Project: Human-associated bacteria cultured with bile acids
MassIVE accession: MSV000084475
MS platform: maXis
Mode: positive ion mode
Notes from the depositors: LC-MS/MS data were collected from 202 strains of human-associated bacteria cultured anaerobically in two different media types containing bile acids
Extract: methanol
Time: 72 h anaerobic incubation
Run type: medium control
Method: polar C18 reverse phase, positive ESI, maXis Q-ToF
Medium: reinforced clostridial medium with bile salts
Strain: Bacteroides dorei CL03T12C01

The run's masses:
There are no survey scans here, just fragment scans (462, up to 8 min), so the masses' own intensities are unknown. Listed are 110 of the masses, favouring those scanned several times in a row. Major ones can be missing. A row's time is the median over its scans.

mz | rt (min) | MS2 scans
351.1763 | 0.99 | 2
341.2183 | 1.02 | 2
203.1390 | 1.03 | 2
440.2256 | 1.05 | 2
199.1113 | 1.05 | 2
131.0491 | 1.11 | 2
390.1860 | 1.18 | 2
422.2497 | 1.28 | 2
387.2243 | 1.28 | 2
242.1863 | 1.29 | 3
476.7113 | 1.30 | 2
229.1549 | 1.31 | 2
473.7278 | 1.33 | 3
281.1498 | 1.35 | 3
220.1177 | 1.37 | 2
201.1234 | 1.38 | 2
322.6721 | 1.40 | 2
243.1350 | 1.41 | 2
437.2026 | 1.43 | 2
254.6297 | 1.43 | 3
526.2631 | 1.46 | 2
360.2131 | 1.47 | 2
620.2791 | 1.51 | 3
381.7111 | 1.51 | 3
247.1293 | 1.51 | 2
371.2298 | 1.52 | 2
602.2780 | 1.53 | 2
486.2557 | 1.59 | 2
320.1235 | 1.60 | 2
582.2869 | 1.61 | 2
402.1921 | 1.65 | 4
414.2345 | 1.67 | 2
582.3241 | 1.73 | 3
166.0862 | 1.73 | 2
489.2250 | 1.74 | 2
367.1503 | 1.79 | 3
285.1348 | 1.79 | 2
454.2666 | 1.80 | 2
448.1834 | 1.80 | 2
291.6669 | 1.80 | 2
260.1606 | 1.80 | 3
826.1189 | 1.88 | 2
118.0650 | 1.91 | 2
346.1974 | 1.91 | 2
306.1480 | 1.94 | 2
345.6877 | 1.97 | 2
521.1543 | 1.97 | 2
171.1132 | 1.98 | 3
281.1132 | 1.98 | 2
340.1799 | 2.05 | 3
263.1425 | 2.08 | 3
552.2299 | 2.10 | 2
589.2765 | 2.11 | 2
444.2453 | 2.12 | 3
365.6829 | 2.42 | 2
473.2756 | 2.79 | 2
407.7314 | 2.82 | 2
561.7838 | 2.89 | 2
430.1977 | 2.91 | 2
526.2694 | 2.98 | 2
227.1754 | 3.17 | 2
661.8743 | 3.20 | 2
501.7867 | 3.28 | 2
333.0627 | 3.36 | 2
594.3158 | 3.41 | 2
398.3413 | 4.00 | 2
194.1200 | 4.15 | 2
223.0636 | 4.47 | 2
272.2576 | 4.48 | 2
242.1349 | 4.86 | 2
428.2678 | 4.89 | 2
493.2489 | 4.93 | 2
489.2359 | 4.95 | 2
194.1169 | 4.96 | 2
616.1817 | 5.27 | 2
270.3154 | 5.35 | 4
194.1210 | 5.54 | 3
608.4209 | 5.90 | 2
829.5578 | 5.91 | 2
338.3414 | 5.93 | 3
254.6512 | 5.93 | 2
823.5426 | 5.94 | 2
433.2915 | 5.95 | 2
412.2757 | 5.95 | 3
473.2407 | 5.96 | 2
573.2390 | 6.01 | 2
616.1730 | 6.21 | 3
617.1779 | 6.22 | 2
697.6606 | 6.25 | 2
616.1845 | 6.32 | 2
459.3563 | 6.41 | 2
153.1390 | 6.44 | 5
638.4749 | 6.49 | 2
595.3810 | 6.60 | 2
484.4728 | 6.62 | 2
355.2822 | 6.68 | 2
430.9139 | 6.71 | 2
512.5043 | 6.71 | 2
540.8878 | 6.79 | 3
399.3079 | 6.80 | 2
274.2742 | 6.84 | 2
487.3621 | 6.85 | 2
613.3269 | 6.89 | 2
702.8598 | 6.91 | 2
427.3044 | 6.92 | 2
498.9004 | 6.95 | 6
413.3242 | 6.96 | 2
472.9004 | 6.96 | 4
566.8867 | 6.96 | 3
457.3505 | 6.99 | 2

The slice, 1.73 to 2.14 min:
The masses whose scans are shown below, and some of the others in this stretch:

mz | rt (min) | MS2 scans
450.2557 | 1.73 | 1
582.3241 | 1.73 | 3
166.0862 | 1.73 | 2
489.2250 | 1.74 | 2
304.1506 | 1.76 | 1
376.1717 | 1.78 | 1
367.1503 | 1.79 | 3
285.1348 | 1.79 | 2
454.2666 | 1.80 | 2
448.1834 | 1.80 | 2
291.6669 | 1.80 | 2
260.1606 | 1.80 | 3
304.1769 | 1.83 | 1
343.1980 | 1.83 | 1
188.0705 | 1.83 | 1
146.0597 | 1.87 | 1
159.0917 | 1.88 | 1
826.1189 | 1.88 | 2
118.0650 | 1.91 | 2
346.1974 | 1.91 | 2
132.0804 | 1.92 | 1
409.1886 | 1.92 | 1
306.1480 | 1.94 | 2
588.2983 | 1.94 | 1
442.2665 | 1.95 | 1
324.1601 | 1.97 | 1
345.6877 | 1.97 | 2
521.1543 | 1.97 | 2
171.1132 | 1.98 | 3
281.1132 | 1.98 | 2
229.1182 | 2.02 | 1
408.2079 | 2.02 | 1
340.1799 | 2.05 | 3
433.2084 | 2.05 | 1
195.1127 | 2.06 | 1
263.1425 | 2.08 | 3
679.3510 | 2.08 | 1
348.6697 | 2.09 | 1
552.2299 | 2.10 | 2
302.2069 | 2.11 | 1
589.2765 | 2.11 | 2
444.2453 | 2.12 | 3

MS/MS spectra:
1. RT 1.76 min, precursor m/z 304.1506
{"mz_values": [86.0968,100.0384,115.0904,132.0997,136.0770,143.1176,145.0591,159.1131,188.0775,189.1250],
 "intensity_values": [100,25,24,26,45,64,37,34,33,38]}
Ion formula probably C12H22N3O6+.

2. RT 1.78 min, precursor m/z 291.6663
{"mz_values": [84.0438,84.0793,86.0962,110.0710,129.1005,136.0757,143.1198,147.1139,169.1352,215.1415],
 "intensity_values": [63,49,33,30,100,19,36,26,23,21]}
Low-mass fragments fit 86.0962 C5H12N+, 84.0438 C4H6NO+. Possible markers: 86.0962 (leucine or isoleucine immonium), 84.0438 (glutamate or glutamine fragment).

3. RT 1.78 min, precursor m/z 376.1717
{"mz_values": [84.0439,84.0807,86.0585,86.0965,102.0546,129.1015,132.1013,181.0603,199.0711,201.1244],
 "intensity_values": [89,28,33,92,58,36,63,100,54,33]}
Ion formula probably C15H26N3O8+.
Candidates for C15H25N3O8 [M+H]+, with the chance of each:
- Glu-Asp-Leu, CC(C)CC(NC(=O)C(CC(=O)O)NC(=O)C(N)CCC(=O)O)C(=O)O 15%
- Glu-Asp-Ile, CCC(C)C(NC(=O)C(CC(=O)O)NC(=O)C(N)CCC(=O)O)C(=O)O 12%
- Asp-Glu-Leu, CC(C)CC(NC(=O)C(CCC(=O)O)NC(=O)C(N)CC(=O)O)C(=O)O 7%
- Asp-Glu-Ile, CCC(C)C(NC(=O)C(CCC(=O)O)NC(=O)C(N)CC(=O)O)C(=O)O 7%
- none of these 59%
Peak formulas, by exact mass:
- m/z 201.1244 C9H17N2O3+
- m/z 199.0711 C8H11N2O4+
- m/z 181.0603 C8H9N2O3+
- m/z 132.1013 C6H14NO2+
- m/z 129.1015 C6H13N2O+
- m/z 102.0546 C4H8NO2+
- m/z 86.0965 C5H12N+
- m/z 84.0807 C5H10N+
- m/z 84.0439 C4H6NO+

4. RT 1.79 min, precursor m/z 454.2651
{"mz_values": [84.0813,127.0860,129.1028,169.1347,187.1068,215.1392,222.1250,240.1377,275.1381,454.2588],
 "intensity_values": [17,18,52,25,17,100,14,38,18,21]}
Ion C21H36N5O6+, likely [M+H]+ of C21H35N5O6; structure open. A better scan would help confirm this.
Candidates for C21H35N5O6 [M+H]+, with the chance of each:
- CC(C)C(NC(=O)C1CCCN1C(=O)C(CCCCN)NC(=O)C1CCC(=O)N1)C(=O)O (in silico) 18%
- none of these 82%
Peak formulas, by exact mass:
- m/z 275.1381 C15H19N2O3+
- m/z 240.1377 C16H18NO+
- m/z 215.1392 C10H19N2O3+
- m/z 187.1068 C8H15N2O3+
- m/z 129.1028 C6H13N2O+
- m/z 127.0860 C6H11N2O+
- m/z 84.0813 C5H10N+

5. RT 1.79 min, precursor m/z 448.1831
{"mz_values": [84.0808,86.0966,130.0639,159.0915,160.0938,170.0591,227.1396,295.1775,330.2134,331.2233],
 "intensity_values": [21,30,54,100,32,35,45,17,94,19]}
Ion formula probably C20H26N5O7+. A better scan would help confirm this.
Candidates for C20H25N5O7 [M+H]+, with the chance of each:
- NC(=O)CCC(NC(=O)C(CC(=O)O)NC(=O)C(N)Cc1c[nH]c2ccccc12)C(=O)O 15%
- NC(=O)CC(NC(=O)C(CCC(=O)O)NC(=O)C(N)Cc1c[nH]c2ccccc12)C(=O)O 4%
- NC(=O)CCC(NC(=O)C(Cc1c[nH]c2ccccc12)NC(=O)C(N)CC(=O)O)C(=O)O 4%
- none of these 77%
Peak formulas, by exact mass:
- m/z 295.1775 C14H23N4O3+
- m/z 227.1396 C11H19N2O3+
- m/z 159.0915 C10H11N2+
- m/z 86.0966 C5H12N+
- m/z 84.0808 C5H10N+

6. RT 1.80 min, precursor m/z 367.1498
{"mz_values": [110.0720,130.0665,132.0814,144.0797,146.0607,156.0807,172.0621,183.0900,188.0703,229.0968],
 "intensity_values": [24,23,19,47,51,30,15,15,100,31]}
Tentatively 1-beta-D-Glucopyranosyl-L-tryptophan, NC(Cc1cn(C2OC(CO)C(O)C(O)C2O)c2ccccc12)C(=O)O (C17H22N2O7, [M+H]+).
Candidates for C17H22N2O7 [M+H]+, with the chance of each:
- 1-beta-D-Glucopyranosyl-L-tryptophan, NC(Cc1cn(C2OC(CO)C(O)C(O)C2O)c2ccccc12)C(=O)O 68%
- Tryptophan 2-C-mannoside, NC(Cc1c(C2OC(CO)C(O)C(O)C2O)[nH]c2ccccc12)C(=O)O 9%
- none of these 23%
Peak formulas, by exact mass:
- m/z 229.0968 C13H13N2O2+
- m/z 188.0703 C11H10NO2+
- m/z 183.0900 C9H13NO3+•
- m/z 172.0621 C10H8N2O+•
- m/z 156.0807 C11H10N+
- m/z 146.0607 C9H8NO+
- m/z 132.0814 C9H10N+

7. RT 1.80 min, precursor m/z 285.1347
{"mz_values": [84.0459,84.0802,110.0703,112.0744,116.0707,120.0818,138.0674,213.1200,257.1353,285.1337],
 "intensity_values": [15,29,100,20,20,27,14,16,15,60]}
Ion C15H17N4O2+, likely [M+H]+ of C15H16N4O2; structure open. A better scan would help confirm this.
Candidates for C15H16N4O2 [M+H]+, with the chance of each:
- CYCLO(-HIS-PHE), O=C1NC(Cc2cnc[nH]2)C(=O)NC1Cc1ccccc1 28%
- none of these 72%
Peak formulas, by exact mass:
- m/z 285.1337 C15H17N4O2+ precursor
- m/z 138.0674 C8H10O2+•
- m/z 116.0707 C5H10NO2+
- m/z 110.0703 C5H8N3+
- m/z 84.0802 C5H10N+

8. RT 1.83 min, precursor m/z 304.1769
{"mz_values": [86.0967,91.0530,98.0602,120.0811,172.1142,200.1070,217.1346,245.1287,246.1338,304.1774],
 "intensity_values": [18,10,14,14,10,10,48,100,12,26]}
[M+H]+ of C15H21N5O2; probably N=C(N)NCCCC1NC(=O)C(Cc2ccccc2)NC1=O or a near isomer. Likely class: Carboxylic acids and derivatives.
Peak formulas, by exact mass:
- m/z 304.1774 C15H22N5O2+ precursor
- m/z 245.1287 C14H17N2O2+
- m/z 217.1346 C13H17N2O+
- m/z 200.1070 C13H14NO+
- m/z 120.0811 C8H10N+
- m/z 98.0602 C5H8NO+
- m/z 86.0967 C5H12N+

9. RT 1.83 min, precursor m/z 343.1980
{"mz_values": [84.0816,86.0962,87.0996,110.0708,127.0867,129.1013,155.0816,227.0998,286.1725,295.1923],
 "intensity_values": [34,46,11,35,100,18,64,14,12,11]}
Ion formula probably C15H27N4O5+.
Candidates for C15H26N4O5 [M+H]+, with the chance of each:
- CC(C)CC(NC(=O)CNC(=O)C1CCCN1C(=O)CN)C(=O)O 14%
- none of these 86%
Peak formulas, by exact mass:
- m/z 155.0816 C7H11N2O2+
- m/z 129.1013 C6H13N2O+
- m/z 127.0867 C6H11N2O+
- m/z 110.0708 C5H8N3+
- m/z 86.0962 C5H12N+
- m/z 84.0816 C5H10N+

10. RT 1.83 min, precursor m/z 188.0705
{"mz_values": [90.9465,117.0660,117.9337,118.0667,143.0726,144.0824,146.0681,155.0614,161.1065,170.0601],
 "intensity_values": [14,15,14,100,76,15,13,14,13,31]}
Composition C11H10NO2+; not identified further. Some main peaks are unassigned, so the spectrum may be mixed.

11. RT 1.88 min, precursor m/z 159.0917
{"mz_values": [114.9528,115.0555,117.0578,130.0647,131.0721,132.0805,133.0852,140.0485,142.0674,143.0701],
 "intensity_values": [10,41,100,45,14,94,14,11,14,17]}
Ion C10H11N2+, likely [M+H]+ of C10H10N2; structure open. A better scan would help confirm this.
Candidates for C10H10N2 [M+H]+, with the chance of each:
- 1,2,3,4-tetrahydropyrrolo[2,3-b]indole, c1ccc2c3c([nH]c2c1)NCC3 35%
- 3-(aziridin-2-yl)-1H-indole, c1ccc2c(C3CN3)c[nH]c2c1 13%
- 2-(1H-indol-3-yl)ethanimine, N=CCc1c[nH]c2ccccc12 7%
- none of these 45%
Peak formulas, by exact mass:
- m/z 132.0805 C9H10N+
- m/z 131.0721 C9H9N+•
- m/z 130.0647 C9H8N+
- m/z 117.0578 C8H7N+•

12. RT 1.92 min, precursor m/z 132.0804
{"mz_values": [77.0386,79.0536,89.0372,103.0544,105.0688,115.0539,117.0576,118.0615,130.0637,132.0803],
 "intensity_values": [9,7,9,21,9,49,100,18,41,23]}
Composition C9H10N+; not identified further. A better scan would help confirm this.
Peak formulas, by exact mass:
- m/z 132.0803 C9H10N+ precursor
- m/z 117.0576 C8H7N+•
- m/z 115.0539 C9H7+
- m/z 103.0544 C8H7+
- m/z 79.0536 C6H7+
- m/z 77.0386 C6H5+

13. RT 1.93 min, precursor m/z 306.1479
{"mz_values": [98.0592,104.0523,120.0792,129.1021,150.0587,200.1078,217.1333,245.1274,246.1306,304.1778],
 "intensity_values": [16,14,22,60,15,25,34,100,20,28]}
Ion formula probably C12H24N3O4S+. A better scan would help confirm this.

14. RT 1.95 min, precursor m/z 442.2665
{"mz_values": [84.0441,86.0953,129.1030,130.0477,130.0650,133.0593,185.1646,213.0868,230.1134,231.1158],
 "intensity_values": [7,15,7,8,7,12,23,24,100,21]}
Ion formula probably C20H36N5O6+.
Peak formulas, by exact mass:
- m/z 230.1134 C9H16N3O4+
- m/z 213.0868 C9H13N2O4+
- m/z 185.1646 C10H21N2O+
- m/z 130.0650 C9H8N+
- m/z 129.1030 C6H13N2O+
- m/z 84.0441 C4H6NO+

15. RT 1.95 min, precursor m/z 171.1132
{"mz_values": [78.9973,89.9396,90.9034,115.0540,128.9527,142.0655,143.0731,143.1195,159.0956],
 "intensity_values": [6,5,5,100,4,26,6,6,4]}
Composition C8H15N2O2+; not identified further. A better scan would help confirm this. Some main peaks are unassigned, so the spectrum may be mixed.

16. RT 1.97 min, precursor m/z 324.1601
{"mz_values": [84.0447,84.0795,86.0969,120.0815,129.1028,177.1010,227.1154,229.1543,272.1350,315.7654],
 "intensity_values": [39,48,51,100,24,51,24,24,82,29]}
Ion formula probably C20H22NO3+. A better scan would help confirm this. Some main peaks are unassigned, so the spectrum may be mixed.

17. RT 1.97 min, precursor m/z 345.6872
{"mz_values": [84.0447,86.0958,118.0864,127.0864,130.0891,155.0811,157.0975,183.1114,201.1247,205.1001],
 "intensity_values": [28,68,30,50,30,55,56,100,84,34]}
Low-mass fragments fit 118.0864 C5H12NO2+, 86.0958 C5H12N+, 84.0447 C4H6NO+. Possible markers: 86.0958 (leucine or isoleucine immonium), 84.0447 (glutamate or glutamine fragment).

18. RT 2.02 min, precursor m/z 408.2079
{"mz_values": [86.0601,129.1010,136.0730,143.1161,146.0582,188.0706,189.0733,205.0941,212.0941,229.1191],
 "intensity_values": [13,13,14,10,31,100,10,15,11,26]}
Low-mass fragments fit 86.0601 C4H8NO+.

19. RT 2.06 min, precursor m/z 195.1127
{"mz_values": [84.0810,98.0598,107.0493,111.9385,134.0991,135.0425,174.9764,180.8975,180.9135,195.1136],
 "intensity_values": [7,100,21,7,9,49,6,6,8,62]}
Composition C10H15N2O2+; not identified further. A better scan would help confirm this.
Peak formulas, by exact mass:
- m/z 195.1136 C10H15N2O2+ precursor
- m/z 107.0493 C7H7O+
- m/z 98.0598 C5H8NO+
- m/z 84.0810 C5H10N+

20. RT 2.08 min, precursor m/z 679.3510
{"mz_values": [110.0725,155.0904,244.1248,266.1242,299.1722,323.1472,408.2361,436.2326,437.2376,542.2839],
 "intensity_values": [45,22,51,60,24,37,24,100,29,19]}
Ion formula probably C29H47N10O9+. A better scan would help confirm this.
Candidates for C29H46N10O9 [M+H]+, with the chance of each:
- CC(C)CC(NC(=O)CNC(=O)C(CCC(N)=O)NC(=O)C(N)Cc1cnc[nH]1)C(=O)N1CCCC1C(=O)NC(CCC(N)=O)C(=O)O 25%
- CC(NC(=O)C(NC(=O)C(Cc1cnc[nH]1)NC(=O)C(N)CCC(N)=O)C(C)C)C(=O)N1CCCC1C(=O)NC(CCC(N)=O)C(=O)O (in silico) 4%
- none of these 71%
Peak formulas, by exact mass:
- m/z 244.1248 C5H18N5O6+

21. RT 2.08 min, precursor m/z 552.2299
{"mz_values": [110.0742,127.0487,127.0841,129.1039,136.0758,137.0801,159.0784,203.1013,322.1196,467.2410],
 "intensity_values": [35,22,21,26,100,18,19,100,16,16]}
Ion C24H34N5O10+, likely [M+H]+ of C24H33N5O10; structure open. A better scan would help confirm this.
Candidates for C24H33N5O10 [M+H]+, with the chance of each:
- CC(NC(=O)C(N)CC(=O)O)C(=O)NC(Cc1ccc(O)cc1)C(=O)N1CCCC1C(=O)NC(CO)C(=O)O 49%
- none of these 51%
Peak formulas, by exact mass:
- m/z 322.1196 C6H20N5O10+
- m/z 159.0784 C9H9N3+•
- m/z 136.0758 C8H10NO+

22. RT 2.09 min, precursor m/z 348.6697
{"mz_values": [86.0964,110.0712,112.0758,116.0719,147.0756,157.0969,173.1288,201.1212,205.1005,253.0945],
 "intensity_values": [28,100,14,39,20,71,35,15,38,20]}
Low-mass fragments fit 147.0756 C5H11N2O3+, 86.0964 C5H12N+. Possible markers: 86.0964 (leucine or isoleucine immonium).

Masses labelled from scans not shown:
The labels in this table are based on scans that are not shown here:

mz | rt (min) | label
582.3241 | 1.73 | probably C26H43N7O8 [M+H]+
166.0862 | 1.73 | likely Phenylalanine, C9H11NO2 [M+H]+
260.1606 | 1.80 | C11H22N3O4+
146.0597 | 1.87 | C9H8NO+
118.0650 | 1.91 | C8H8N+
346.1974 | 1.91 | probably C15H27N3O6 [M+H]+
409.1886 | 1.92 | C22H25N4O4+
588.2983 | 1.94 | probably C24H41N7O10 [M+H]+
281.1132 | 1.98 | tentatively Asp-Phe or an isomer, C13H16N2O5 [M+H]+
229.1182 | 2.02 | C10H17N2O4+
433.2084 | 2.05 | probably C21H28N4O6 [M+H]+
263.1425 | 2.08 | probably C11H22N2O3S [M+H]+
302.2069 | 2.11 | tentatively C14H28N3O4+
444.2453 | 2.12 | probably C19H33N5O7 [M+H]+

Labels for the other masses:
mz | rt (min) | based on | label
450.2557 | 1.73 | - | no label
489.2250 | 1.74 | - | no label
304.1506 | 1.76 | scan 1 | tentatively C12H22N3O6+
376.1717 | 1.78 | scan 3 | tentatively C15H26N3O8+
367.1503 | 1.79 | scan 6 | tentatively 1-beta-D-Glucopyranosyl-L-tryptophan, C17H22N2O7 [M+H]+
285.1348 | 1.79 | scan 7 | probably C15H16N4O2 [M+H]+
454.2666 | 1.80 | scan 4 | probably C21H35N5O6 [M+H]+
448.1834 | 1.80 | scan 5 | tentatively C20H26N5O7+
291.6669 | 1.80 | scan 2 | no label
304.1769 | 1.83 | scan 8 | likely N=C(N)NCCCC1NC(=O)C(Cc2ccccc2)NC1=O or an isomer, C15H21N5O2 [M+H]+
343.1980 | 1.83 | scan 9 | tentatively C15H27N4O5+
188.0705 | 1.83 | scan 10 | probably C11H10NO2+ (the spectrum may be mixed)
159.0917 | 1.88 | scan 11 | probably C10H10N2 [M+H]+
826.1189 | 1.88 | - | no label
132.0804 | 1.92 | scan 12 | probably C9H10N+
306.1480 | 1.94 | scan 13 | tentatively C12H24N3O4S+
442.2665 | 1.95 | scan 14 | tentatively C20H36N5O6+
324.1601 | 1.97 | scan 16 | tentatively C20H22NO3+ (the spectrum may be mixed)
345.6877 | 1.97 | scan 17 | no label
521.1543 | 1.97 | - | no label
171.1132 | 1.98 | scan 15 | probably C8H15N2O2+ (the spectrum may be mixed)
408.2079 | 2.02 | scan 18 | no label
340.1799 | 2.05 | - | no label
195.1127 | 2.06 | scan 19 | probably C10H15N2O2+
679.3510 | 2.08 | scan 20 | tentatively C29H47N10O9+
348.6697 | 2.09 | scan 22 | no label
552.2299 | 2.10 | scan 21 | probably C24H33N5O10 [M+H]+
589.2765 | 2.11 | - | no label